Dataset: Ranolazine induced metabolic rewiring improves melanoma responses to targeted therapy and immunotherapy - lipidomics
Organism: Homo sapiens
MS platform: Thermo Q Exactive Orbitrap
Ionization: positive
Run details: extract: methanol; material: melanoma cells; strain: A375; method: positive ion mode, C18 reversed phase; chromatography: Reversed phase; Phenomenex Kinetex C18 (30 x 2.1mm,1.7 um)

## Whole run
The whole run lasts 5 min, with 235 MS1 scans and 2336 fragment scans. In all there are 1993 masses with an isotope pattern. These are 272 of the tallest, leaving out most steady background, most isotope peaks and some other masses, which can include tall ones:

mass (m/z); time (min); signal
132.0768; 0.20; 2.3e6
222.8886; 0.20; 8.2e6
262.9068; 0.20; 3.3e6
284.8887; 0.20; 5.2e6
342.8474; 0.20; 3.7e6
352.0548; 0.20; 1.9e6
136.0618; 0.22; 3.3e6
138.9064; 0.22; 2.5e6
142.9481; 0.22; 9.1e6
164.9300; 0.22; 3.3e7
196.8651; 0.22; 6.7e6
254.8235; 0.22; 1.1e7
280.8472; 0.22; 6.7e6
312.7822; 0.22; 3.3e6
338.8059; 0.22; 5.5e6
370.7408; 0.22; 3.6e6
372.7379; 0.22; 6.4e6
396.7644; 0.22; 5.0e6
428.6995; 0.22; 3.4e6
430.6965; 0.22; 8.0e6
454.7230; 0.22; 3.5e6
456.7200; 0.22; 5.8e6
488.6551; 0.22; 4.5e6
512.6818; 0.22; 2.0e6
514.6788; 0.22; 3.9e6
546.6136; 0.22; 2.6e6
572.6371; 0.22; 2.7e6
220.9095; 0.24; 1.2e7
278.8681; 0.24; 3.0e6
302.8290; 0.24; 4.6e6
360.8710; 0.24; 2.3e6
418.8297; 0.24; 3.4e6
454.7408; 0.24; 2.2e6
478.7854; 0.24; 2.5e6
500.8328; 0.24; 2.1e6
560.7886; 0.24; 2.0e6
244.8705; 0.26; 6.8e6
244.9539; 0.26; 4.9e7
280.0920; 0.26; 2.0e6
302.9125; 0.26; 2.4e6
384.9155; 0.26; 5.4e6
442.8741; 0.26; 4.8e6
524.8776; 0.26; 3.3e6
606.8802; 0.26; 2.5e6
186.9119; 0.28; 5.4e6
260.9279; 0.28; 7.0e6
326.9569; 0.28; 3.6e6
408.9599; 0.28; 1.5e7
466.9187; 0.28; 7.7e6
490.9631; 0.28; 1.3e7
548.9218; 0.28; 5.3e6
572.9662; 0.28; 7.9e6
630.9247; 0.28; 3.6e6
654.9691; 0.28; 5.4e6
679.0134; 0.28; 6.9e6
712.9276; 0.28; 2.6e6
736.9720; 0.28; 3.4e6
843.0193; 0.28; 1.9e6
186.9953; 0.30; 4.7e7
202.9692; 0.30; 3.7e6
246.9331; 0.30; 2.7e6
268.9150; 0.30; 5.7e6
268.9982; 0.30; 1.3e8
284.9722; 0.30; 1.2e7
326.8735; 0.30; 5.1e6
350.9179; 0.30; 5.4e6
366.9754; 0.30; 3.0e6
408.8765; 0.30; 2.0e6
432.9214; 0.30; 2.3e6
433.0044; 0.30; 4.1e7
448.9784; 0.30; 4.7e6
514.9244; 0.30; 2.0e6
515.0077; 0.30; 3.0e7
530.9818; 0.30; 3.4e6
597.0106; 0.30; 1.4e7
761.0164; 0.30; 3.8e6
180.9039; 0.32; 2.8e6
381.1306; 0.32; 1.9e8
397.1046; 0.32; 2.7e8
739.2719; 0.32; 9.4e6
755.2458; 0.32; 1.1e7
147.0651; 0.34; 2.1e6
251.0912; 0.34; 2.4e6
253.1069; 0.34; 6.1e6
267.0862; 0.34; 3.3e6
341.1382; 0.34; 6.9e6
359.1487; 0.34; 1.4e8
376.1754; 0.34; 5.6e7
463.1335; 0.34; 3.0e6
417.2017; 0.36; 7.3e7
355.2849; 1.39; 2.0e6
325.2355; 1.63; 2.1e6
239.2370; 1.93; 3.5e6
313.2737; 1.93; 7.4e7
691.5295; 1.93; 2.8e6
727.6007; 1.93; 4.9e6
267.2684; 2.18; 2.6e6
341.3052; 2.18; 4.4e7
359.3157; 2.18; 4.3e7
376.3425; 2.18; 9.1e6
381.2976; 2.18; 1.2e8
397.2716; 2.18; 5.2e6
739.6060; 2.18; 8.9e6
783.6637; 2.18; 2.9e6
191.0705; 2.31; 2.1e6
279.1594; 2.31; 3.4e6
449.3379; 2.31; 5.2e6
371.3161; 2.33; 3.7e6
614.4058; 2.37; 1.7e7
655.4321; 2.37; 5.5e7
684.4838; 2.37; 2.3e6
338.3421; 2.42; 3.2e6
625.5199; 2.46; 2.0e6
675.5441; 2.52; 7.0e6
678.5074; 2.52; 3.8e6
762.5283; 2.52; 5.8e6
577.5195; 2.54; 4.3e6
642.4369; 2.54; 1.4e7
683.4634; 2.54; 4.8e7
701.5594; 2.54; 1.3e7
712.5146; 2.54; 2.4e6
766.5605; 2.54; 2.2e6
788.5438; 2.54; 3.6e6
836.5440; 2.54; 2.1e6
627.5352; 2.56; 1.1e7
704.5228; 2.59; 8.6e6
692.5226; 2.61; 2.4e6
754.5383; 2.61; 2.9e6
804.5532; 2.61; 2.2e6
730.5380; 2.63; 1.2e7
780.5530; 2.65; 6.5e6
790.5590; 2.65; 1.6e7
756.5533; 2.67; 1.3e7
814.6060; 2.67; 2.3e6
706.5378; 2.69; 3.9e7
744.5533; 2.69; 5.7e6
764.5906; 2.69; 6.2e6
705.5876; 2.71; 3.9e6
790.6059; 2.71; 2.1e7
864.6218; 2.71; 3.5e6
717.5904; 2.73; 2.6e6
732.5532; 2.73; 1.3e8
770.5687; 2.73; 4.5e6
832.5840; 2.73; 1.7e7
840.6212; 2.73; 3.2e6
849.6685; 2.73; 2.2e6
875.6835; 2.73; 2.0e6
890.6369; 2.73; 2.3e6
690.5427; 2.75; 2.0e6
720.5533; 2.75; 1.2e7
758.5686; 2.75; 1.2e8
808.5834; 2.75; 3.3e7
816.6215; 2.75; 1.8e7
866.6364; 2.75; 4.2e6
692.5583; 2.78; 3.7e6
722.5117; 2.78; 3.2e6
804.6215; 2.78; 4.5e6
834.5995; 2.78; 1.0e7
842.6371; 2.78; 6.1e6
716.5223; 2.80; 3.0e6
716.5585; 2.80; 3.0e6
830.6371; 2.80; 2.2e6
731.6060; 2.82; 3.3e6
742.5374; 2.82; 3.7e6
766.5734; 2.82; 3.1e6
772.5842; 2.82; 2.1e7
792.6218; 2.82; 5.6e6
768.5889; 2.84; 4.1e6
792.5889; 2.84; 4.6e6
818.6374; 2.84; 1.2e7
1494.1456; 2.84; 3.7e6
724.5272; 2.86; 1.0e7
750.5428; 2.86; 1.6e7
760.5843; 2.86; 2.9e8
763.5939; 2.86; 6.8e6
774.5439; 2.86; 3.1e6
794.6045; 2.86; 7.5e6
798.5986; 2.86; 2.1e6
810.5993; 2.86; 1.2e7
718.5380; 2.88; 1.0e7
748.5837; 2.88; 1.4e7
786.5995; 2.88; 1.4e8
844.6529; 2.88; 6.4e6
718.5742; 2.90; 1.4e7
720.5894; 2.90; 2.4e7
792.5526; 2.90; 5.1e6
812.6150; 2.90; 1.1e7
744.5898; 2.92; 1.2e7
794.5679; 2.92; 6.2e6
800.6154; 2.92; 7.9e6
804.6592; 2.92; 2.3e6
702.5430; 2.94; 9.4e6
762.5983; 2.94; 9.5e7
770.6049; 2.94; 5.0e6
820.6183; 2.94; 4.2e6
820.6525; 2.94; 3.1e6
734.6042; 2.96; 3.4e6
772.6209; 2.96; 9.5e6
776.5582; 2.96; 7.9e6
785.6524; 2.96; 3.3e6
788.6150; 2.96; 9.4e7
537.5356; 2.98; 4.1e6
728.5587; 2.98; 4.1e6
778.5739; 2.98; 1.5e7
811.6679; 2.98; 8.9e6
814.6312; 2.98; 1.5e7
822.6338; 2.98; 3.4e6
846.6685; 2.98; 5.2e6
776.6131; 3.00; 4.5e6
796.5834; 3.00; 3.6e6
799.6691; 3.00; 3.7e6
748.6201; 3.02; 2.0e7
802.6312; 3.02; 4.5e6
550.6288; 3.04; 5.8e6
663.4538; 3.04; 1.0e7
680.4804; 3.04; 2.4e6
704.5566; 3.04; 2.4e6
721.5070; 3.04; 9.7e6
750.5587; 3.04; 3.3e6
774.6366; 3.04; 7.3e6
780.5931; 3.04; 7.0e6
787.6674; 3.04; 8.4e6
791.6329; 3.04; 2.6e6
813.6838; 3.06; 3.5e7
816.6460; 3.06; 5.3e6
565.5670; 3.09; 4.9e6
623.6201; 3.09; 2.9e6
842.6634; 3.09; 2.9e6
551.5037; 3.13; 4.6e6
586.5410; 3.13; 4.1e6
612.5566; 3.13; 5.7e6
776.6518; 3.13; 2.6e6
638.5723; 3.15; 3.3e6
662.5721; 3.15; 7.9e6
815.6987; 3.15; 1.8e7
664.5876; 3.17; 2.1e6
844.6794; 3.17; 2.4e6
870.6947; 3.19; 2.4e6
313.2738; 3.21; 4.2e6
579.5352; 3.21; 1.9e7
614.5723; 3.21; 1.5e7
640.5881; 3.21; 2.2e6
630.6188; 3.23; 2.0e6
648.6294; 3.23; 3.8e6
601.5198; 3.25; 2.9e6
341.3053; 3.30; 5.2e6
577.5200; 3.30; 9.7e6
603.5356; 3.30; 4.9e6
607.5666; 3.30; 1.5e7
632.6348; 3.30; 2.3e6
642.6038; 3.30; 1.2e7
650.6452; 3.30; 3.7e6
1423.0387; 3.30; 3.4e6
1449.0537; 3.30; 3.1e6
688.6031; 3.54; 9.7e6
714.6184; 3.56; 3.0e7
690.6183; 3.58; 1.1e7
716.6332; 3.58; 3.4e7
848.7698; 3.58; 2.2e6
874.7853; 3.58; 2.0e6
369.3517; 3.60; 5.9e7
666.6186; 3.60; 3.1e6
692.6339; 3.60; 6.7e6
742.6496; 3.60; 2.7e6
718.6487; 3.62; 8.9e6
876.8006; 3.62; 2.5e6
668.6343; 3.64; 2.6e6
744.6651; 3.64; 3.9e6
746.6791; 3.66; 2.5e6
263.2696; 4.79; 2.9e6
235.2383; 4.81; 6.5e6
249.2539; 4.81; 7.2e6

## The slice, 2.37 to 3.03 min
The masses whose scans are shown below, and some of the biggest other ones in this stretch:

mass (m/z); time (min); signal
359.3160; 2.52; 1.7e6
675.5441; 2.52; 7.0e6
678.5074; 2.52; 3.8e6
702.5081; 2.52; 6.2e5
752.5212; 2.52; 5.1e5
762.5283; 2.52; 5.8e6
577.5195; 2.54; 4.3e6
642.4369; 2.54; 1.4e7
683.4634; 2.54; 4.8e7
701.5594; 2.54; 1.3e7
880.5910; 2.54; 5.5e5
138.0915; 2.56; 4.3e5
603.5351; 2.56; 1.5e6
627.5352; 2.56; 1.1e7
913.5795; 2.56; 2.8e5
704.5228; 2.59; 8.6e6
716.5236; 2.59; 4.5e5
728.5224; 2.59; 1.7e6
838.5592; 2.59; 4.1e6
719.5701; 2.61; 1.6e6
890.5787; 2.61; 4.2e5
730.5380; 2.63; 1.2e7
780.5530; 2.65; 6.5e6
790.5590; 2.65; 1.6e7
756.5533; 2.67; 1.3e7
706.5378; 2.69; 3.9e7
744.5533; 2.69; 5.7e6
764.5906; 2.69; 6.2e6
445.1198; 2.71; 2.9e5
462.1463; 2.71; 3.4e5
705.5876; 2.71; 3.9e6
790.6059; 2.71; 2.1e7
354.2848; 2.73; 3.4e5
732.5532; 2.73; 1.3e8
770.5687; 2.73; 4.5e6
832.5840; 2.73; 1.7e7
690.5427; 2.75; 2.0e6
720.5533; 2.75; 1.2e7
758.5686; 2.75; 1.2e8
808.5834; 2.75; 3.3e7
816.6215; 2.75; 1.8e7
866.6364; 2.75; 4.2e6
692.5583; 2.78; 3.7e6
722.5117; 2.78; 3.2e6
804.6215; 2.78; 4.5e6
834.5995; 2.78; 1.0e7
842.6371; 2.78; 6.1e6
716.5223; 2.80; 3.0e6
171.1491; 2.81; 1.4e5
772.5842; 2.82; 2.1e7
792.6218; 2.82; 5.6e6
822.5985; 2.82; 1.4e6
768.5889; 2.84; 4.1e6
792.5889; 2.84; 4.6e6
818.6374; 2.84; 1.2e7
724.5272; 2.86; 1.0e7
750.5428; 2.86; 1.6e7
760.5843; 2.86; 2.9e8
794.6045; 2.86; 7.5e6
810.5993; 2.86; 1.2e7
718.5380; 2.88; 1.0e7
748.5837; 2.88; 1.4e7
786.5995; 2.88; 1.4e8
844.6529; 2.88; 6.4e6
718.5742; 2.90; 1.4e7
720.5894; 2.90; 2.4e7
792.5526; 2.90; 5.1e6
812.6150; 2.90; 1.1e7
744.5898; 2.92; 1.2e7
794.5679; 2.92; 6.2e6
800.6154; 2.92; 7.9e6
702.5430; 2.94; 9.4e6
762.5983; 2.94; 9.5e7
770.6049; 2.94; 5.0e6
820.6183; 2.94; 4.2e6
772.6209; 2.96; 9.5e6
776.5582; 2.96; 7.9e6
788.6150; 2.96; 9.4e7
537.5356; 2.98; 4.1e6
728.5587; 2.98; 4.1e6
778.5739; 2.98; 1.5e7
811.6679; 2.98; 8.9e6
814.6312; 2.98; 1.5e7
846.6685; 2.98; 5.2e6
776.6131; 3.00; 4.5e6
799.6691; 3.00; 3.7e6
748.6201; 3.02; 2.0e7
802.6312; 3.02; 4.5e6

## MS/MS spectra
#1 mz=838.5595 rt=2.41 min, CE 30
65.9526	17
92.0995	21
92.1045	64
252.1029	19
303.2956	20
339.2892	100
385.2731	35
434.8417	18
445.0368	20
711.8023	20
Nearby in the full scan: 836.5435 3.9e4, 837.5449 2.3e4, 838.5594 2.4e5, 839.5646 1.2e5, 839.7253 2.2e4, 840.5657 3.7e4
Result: Ion formula probably C46H81NO10P+.

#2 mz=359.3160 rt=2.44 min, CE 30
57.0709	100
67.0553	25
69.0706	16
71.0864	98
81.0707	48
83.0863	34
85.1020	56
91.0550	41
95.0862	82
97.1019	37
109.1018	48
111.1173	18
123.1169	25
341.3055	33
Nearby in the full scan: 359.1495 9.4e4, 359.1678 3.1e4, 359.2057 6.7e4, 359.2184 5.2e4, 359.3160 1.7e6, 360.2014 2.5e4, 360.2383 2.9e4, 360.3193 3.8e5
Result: C21H42O4, seen as [M+H]+: MG 18:0. Belongs to monoacylglycerol.
Assigned peaks:
m/z 123.1169 C9H15+
m/z 111.1173 C8H15+
m/z 109.1018 C8H13+
m/z 97.1019 C7H13+
m/z 95.0862 C7H11+
m/z 85.1020 C6H13+
m/z 83.0863 C6H11+
m/z 81.0707 C6H9+
m/z 71.0864 C5H11+
m/z 69.0706 C5H9+
m/z 67.0553 C5H7+
m/z 57.0709 C4H9+

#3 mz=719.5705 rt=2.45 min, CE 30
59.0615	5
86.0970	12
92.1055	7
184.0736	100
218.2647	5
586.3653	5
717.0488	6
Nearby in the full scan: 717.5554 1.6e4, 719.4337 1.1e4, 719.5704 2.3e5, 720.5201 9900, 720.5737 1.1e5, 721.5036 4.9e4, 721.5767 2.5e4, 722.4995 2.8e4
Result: Ion formula probably C39H80N2O7P+.
Assigned peaks:
m/z 184.0736 C5H15NO4P+
m/z 86.0970 C5H12N+
m/z 59.0615 C2H7N2+

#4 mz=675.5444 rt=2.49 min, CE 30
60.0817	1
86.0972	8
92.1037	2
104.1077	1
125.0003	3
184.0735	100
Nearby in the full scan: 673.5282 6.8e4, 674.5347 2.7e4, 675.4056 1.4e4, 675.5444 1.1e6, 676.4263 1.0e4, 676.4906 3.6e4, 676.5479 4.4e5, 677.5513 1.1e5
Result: Level 3: SM 32:1;O2 | C37H75N2O6P | [M+H]+.
Assigned peaks:
m/z 184.0735 C5H15NO4P+
m/z 86.0972 C5H12N+

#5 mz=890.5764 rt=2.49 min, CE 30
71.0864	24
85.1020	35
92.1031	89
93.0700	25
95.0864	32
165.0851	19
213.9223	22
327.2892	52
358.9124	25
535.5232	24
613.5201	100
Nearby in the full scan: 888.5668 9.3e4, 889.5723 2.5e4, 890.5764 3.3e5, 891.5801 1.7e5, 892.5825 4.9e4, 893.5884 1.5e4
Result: phosphatidylinositol; PI 37:4; C46H81O13P; [M+NH4]+. Only the total of carbons and double bonds is known.
Assigned peaks:
m/z 95.0864 C7H11+
m/z 93.0700 C7H9+
m/z 85.1020 C6H13+
m/z 71.0864 C5H11+

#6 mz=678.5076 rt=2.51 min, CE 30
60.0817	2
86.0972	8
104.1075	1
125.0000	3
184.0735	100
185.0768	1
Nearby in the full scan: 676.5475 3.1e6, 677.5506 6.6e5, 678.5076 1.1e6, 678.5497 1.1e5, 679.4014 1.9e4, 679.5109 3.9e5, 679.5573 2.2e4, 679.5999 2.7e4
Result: phosphatidylcholine; PC 28:0; C36H72NO8P; [M+H]+.
Assigned peaks:
m/z 184.0735 C5H15NO4P+
m/z 86.0972 C5H12N+

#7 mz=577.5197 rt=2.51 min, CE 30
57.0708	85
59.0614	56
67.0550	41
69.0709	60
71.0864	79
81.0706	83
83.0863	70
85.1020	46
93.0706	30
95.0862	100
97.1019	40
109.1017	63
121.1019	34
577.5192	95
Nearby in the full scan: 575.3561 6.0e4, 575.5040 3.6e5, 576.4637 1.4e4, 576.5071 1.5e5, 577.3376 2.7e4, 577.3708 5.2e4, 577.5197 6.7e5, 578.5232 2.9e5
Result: Composition C37H69O4+; not identified further. Likely class: Glycerolipids.
Assigned peaks:
m/z 577.5192 precursor
m/z 121.1019 C9H13+
m/z 109.1017 C8H13+
m/z 97.1019 C7H13+
m/z 95.0862 C7H11+
m/z 93.0706 C7H9+
m/z 85.1020 C6H13+
m/z 83.0863 C6H11+
m/z 81.0706 C6H9+
m/z 71.0864 C5H11+
m/z 69.0709 C5H9+
m/z 67.0550 C5H7+
m/z 57.0708 C4H9+

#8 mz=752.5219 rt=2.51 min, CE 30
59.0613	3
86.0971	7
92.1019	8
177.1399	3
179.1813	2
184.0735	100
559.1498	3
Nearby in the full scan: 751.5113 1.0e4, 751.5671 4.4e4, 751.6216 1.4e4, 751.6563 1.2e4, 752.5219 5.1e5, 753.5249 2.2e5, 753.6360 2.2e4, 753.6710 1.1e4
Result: [M+H]+ of PC 34:5, C42H74NO8P (rule-based lipid annotation). Sum composition; the individual chains are not resolved.
Assigned peaks:
m/z 184.0735 C5H15NO4P+
m/z 86.0971 C5H12N+

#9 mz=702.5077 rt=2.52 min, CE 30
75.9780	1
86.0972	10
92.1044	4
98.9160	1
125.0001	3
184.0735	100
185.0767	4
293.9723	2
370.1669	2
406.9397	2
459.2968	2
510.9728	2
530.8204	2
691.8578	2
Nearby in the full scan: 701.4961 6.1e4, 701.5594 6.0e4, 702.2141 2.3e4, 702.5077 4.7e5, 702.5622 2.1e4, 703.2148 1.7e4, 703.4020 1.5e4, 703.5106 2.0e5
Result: Lipid: PC 30:2 (C38H72NO8P, [M+H]+).
Assigned peaks:
m/z 184.0735 C5H15NO4P+
m/z 86.0972 C5H12N+

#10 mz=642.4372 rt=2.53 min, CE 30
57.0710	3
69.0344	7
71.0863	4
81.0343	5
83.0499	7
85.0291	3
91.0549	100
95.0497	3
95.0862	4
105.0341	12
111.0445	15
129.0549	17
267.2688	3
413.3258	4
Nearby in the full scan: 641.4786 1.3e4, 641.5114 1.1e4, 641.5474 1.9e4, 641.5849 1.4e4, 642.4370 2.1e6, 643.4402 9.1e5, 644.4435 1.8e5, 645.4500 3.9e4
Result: C38H60NO7+; most likely C38H56O7 as [M+NH4]+. No structure assigned.
Assigned peaks:
m/z 129.0549 C6H9O3+
m/z 111.0445 C6H7O2+
m/z 105.0341 C7H5O+
m/z 91.0549 C7H7+
m/z 83.0499 C5H7O+
m/z 81.0343 C5H5O+
m/z 69.0344 C4H5O+
Structure candidates for C38H56O7 [M+NH4]+, most likely first:
CCCCCCCCCCCCCCCCCC(=O)OCC(O)C1OC(c2ccccc2)OC2COC(c3ccccc3)OC21 (12%)
CC(C)CCCCCCCCCCCCCCC(=O)OCC(O)C1OC(c2ccccc2)OC2COC(c3ccccc3)OC21 (4%)
something else (84%)

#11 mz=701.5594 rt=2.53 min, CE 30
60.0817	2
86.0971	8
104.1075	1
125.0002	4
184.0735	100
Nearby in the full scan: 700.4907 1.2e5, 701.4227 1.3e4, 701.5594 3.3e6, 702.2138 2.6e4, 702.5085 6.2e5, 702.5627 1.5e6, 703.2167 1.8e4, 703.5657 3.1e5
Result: Level 3: SM 34:2;O2 | C39H77N2O6P | [M+H]+.
Assigned peaks:
m/z 184.0735 C5H15NO4P+
m/z 86.0971 C5H12N+

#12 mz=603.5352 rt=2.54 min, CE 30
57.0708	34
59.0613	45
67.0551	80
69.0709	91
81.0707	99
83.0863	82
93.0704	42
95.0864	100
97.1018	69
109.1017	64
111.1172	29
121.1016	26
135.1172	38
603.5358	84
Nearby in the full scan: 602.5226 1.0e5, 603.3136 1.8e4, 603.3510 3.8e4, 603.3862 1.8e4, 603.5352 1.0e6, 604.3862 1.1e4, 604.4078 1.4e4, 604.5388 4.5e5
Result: Composition C39H71O4+; not identified further. Likely class: Glycerolipids.
Assigned peaks:
m/z 603.5358 precursor
m/z 135.1172 C10H15+
m/z 121.1016 C9H13+
m/z 111.1172 C8H15+
m/z 109.1017 C8H13+
m/z 97.1018 C7H13+
m/z 95.0864 C7H11+
m/z 93.0704 C7H9+
m/z 83.0863 C6H11+
m/z 81.0707 C6H9+
m/z 69.0709 C5H9+
m/z 67.0551 C5H7+
m/z 57.0708 C4H9+

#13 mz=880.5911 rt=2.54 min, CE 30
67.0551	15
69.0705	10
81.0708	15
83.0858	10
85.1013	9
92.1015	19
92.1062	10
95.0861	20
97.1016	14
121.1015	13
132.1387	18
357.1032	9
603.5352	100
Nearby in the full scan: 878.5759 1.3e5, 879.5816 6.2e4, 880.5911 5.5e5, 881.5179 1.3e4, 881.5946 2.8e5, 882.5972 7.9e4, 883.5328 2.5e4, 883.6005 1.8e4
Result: Composition C45H87NO13P+; not identified further.

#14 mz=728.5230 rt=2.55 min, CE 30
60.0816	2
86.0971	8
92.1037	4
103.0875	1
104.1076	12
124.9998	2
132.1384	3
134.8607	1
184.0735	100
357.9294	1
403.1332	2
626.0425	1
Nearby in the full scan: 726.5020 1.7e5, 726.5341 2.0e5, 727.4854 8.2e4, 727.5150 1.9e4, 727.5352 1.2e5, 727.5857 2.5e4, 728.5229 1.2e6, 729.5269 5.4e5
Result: Fragments are those of a phosphatidylcholine. Mass fits PC 32:3, C40H74NO8P, as [M+H]+.
Assigned peaks:
m/z 184.0735 C5H15NO4P+
m/z 104.1076 C5H14NO+
m/z 86.0971 C5H12N+

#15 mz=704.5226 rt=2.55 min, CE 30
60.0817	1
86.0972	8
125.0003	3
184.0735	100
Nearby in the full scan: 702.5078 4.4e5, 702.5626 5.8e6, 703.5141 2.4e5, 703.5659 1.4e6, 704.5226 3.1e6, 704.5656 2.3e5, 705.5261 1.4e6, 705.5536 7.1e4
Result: Lipid PC 30:1 (C38H74NO8P, [M+H]+); chains and positions are not fixed.
Assigned peaks:
m/z 184.0735 C5H15NO4P+
m/z 86.0972 C5H12N+

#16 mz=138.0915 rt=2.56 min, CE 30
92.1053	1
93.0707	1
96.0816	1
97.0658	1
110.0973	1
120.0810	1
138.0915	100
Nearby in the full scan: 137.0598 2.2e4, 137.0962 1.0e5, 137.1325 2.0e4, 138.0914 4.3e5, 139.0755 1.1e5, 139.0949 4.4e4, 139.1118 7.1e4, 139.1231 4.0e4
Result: Composition C8H12NO+; not identified further.
Assigned peaks:
m/z 138.0915 precursor
m/z 120.0810 C8H10N+ (H2O lost)
m/z 110.0973 C7H12N+ (CO lost)
m/z 97.0658 C6H9O+ (C2H3N lost)
m/z 96.0816 C6H10N+ (C2H2O lost)
m/z 93.0707 C7H9+ (CH3NO lost)

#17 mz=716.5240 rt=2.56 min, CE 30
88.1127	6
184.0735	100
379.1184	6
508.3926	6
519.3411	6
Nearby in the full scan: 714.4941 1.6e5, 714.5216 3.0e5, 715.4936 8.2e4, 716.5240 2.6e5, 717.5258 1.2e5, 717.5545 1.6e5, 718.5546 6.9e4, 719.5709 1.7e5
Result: Composition C39H75NO8P+; not identified further. Likely class: Glycerophospholipids.
Assigned peaks:
m/z 508.3926 C30H55NO3P+
m/z 184.0735 C5H15NO4P+
m/z 88.1127 C5H14N+

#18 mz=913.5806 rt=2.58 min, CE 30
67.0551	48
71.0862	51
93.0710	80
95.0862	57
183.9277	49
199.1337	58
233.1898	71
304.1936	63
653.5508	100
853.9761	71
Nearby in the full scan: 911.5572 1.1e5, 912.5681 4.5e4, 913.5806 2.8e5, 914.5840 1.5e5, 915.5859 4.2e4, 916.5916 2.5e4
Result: Probably PI 40:5, C49H85O13P, as [M+H]+.
Assigned peaks:
m/z 653.5508 C36H78O7P+
m/z 199.1337 C11H19O3+
m/z 95.0862 C7H11+
m/z 93.0710 C7H9+
m/z 71.0862 C5H11+
m/z 67.0551 C5H7+

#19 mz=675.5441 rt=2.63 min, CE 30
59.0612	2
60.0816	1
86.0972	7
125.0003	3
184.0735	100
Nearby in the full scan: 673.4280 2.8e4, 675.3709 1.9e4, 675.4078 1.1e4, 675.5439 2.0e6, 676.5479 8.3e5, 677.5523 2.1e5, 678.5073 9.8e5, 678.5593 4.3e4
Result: sphingomyelin; SM 32:1;O2; C37H75N2O6P; [M+H]+.
Assigned peaks:
m/z 184.0735 C5H15NO4P+
m/z 86.0972 C5H12N+

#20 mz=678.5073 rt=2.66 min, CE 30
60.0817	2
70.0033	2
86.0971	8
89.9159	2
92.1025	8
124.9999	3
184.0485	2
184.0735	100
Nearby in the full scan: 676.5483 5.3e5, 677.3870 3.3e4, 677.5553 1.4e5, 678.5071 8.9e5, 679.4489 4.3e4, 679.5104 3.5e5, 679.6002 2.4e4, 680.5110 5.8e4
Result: Lipid: PC 28:0 (C36H72NO8P, [M+H]+).
Assigned peaks:
m/z 184.0735 C5H15NO4P+
m/z 86.0971 C5H12N+

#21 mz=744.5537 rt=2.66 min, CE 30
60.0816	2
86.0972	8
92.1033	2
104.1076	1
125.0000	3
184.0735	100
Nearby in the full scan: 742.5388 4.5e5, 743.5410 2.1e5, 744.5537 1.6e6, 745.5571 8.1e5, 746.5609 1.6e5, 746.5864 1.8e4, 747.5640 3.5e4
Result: Composition C41H79NO8P+; not identified further. Likely class: Glycerophospholipids.
Assigned peaks:
m/z 184.0735 C5H15NO4P+
m/z 86.0972 C5H12N+

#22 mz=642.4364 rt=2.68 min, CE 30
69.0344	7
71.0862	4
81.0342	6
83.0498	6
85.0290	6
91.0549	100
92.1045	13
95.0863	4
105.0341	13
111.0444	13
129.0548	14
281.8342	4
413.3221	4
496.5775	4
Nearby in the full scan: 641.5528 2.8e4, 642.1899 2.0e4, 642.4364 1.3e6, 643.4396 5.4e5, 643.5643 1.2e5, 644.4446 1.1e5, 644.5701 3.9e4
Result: C38H60NO7+; most likely C38H56O7 as [M+NH4]+. No structure assigned.
Assigned peaks:
m/z 129.0548 C6H9O3+
m/z 111.0444 C6H7O2+
m/z 105.0341 C7H5O+
m/z 95.0863 C7H11+
m/z 91.0549 C7H7+
m/z 85.0290 C4H5O2+
m/z 83.0498 C5H7O+
m/z 81.0342 C5H5O+
m/z 71.0862 C5H11+
m/z 69.0344 C4H5O+

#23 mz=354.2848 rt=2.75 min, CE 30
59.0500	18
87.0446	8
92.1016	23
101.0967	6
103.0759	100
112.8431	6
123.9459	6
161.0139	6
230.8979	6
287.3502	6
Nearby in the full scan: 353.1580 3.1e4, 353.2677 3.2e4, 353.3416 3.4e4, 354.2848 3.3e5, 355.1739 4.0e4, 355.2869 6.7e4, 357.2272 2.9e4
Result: C17H40NO6+; most likely C17H36O6 as [M+NH4]+. No structure assigned. Likely class: Organooxygen compounds.
Assigned peaks:
m/z 103.0759 C5H11O2+
m/z 101.0967 C6H13O+
m/z 87.0446 C4H7O2+
m/z 59.0500 C3H7O+
Structure candidates for C17H36O6 [M+NH4]+, most likely first:
CCCCOCCOCCOCOCCOCCOCCCC (23%)
something else (77%)

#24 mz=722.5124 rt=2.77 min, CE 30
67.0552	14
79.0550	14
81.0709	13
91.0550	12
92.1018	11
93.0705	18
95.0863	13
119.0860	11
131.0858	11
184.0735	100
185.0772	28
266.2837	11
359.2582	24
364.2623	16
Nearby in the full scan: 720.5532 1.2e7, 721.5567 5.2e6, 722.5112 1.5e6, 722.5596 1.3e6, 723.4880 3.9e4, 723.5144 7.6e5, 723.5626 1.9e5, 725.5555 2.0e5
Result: Composition C41H73NO7P+; not identified further. Likely class: Glycerophospholipids.
Assigned peaks:
m/z 364.2623 C18H39NO4P+
m/z 184.0735 C5H15NO4P+
m/z 131.0858 C10H11+
m/z 119.0860 C9H11+
m/z 95.0863 C7H11+
m/z 93.0705 C7H9+
m/z 91.0550 C7H7+
m/z 81.0709 C6H9+
m/z 79.0550 C6H7+
m/z 67.0552 C5H7+

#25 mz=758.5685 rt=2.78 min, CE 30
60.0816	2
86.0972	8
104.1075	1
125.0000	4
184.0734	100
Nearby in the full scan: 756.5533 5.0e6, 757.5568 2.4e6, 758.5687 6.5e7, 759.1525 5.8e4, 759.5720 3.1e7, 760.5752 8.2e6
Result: Level 3: PC 34:2 | C42H80NO8P | [M+H]+.
Assigned peaks:
m/z 184.0734 C5H15NO4P+
m/z 86.0972 C5H12N+

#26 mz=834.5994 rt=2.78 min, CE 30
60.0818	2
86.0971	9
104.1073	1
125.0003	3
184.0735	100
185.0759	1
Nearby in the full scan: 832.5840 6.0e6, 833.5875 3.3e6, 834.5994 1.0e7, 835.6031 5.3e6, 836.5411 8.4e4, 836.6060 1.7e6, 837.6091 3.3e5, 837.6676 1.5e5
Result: Lipid: PC 40:6 (C48H84NO8P, [M+H]+).
Assigned peaks:
m/z 184.0735 C5H15NO4P+
m/z 86.0971 C5H12N+

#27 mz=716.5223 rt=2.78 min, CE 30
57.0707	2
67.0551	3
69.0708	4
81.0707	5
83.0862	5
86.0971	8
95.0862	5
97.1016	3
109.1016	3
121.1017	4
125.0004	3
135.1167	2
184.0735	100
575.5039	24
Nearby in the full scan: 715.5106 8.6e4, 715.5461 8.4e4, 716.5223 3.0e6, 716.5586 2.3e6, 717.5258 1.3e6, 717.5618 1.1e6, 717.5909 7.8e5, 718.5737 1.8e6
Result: Composition C39H75NO8P+; not identified further. Likely class: Glycerophospholipids.
Assigned peaks:
m/z 184.0735 C5H15NO4P+
m/z 95.0862 C7H11+
m/z 86.0971 C5H12N+
m/z 83.0862 C6H11+
m/z 81.0707 C6H9+
m/z 69.0708 C5H9+

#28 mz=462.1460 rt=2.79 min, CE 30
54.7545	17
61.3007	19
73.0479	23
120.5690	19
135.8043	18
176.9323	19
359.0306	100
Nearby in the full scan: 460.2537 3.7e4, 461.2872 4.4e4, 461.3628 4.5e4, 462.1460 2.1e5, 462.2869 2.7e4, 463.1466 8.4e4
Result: Reads as siloxane background ion. This scan alone may not settle the call.

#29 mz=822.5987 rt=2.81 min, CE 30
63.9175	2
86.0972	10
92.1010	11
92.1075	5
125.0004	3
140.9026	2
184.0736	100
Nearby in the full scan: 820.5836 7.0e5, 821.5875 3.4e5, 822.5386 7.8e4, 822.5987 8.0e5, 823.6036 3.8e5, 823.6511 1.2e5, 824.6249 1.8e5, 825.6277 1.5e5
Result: Composition C47H85NO8P+; not identified further. Likely class: Glycerophospholipids.
Assigned peaks:
m/z 184.0736 C5H15NO4P+
m/z 86.0972 C5H12N+

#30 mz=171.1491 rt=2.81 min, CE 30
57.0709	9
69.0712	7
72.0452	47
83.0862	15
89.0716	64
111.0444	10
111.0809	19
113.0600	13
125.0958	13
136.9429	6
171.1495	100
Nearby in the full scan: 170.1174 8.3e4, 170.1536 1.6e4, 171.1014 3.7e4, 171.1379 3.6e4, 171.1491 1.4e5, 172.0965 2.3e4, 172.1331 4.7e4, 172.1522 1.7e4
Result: Tentatively 3-Cyclohexyl-1,1-dimethylurea, CN(C)C(=O)NC1CCCCC1 (C9H18N2O, [M+H]+).
Assigned peaks:
m/z 171.1495 precursor
m/z 111.0809 C7H11O+ (C2H8N2 lost)
m/z 89.0716 C3H9N2O+ (C6H10 lost)
m/z 83.0862 C6H11+ (C3H8N2O lost)
m/z 72.0452 C3H6NO+ (C6H13N lost)
m/z 69.0712 C5H9+ (C4H10N2O lost)
m/z 57.0709 C4H9+ (C5H10N2O lost)
Structure candidates for C9H18N2O [M+H]+, most likely first:
3-Cyclohexyl-1,1-dimethylurea, CN(C)C(=O)NC1CCCCC1 (63%)
something else (37%)

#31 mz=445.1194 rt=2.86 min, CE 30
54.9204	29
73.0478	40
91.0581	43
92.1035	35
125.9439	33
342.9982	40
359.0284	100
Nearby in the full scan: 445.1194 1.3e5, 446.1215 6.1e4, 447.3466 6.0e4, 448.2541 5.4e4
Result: Reads as siloxane background ion.

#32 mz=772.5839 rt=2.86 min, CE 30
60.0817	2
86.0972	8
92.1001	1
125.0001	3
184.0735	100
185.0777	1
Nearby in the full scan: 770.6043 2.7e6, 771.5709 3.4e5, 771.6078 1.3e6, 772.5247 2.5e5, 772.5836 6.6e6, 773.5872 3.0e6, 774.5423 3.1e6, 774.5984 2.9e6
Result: Composition C43H83NO8P+; not identified further. Likely class: Glycerophospholipids.
Assigned peaks:
m/z 184.0735 C5H15NO4P+
m/z 86.0972 C5H12N+

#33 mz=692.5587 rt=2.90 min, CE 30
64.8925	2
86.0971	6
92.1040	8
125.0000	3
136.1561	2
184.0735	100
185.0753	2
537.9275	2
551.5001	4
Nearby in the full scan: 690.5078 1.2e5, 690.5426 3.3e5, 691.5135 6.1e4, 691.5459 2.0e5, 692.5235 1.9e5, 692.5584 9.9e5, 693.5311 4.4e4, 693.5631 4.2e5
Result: Lipid: PC O-30:0 (C38H78NO7P, [M+H]+).
Assigned peaks:
m/z 184.0735 C5H15NO4P+
m/z 86.0971 C5H12N+

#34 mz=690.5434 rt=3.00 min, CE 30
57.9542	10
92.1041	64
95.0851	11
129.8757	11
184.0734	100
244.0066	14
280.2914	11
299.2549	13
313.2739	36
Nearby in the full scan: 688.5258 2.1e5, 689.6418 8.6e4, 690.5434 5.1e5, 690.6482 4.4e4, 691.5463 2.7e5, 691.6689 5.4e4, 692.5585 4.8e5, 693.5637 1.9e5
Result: Level 3: PC O-30:1 | C38H76NO7P | [M+H]+.
Assigned peaks:
m/z 184.0734 C5H15NO4P+
m/z 95.0851 C7H11+

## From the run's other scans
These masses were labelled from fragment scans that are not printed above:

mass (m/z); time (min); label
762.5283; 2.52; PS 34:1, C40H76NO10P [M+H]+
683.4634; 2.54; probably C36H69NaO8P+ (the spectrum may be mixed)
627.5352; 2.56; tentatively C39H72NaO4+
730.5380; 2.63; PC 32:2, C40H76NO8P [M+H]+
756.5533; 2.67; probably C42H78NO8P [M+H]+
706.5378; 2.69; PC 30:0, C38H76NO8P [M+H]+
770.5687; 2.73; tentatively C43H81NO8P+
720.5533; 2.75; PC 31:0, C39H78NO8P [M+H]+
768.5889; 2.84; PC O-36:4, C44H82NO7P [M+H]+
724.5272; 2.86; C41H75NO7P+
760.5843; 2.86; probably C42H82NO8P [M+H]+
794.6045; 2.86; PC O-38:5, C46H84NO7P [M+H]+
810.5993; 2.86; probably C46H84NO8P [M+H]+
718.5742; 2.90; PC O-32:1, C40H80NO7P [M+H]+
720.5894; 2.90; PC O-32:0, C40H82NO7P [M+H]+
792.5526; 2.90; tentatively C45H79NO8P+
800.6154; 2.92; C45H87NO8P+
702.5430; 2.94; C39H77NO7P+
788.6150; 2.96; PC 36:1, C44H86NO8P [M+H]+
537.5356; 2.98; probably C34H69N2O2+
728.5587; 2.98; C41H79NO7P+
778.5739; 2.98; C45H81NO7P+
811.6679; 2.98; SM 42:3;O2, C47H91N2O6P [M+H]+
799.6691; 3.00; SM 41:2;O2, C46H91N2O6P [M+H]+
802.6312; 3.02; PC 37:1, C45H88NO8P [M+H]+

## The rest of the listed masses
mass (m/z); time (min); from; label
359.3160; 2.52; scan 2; putatively MG 18:0, C21H42O4 [M+H]+
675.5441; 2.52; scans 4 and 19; SM 32:1;O2, C37H75N2O6P [M+H]+
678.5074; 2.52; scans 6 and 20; PC 28:0, C36H72NO8P [M+H]+
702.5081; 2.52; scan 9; PC 30:2, C38H72NO8P [M+H]+
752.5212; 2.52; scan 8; PC 34:5, C42H74NO8P [M+H]+
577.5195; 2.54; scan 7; C37H69O4+
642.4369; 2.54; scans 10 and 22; probably C38H56O7 [M+NH4]+
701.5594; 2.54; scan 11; SM 34:2;O2, C39H77N2O6P [M+H]+
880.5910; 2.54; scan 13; probably C45H87NO13P+
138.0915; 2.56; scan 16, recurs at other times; C8H12NO+ (perhaps background, or a peak's tail)
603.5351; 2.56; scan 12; C39H71O4+
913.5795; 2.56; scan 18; likely PI 40:5, C49H85O13P [M+H]+
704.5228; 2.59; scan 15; PC 30:1, C38H74NO8P [M+H]+
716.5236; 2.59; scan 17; C39H75NO8P+
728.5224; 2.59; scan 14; PC 32:3, C40H74NO8P [M+H]+
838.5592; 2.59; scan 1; tentatively C46H81NO10P+
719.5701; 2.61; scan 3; tentatively C39H80N2O7P+
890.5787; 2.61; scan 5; PI 37:4, C46H81O13P [M+NH4]+
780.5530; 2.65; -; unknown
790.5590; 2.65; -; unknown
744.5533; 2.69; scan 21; C41H79NO8P+
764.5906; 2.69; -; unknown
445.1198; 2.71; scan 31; probably a siloxane background ion
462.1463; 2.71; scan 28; probably a siloxane background ion
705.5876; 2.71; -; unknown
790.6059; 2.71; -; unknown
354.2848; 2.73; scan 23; probably C17H36O6 [M+NH4]+
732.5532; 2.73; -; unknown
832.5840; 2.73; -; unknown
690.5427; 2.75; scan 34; PC O-30:1, C38H76NO7P [M+H]+
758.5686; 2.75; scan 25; PC 34:2, C42H80NO8P [M+H]+
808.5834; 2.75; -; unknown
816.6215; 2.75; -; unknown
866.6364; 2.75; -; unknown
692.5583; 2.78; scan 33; PC O-30:0, C38H78NO7P [M+H]+
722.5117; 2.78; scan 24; C41H73NO7P+
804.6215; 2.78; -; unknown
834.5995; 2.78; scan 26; PC 40:6, C48H84NO8P [M+H]+
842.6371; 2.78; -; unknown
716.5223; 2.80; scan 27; C39H75NO8P+
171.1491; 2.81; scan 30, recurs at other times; tentatively 3-Cyclohexyl-1,1-dimethylurea, C9H18N2O [M+H]+ (perhaps background, or a peak's tail)
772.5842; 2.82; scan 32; C43H83NO8P+
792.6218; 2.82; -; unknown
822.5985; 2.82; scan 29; C47H85NO8P+
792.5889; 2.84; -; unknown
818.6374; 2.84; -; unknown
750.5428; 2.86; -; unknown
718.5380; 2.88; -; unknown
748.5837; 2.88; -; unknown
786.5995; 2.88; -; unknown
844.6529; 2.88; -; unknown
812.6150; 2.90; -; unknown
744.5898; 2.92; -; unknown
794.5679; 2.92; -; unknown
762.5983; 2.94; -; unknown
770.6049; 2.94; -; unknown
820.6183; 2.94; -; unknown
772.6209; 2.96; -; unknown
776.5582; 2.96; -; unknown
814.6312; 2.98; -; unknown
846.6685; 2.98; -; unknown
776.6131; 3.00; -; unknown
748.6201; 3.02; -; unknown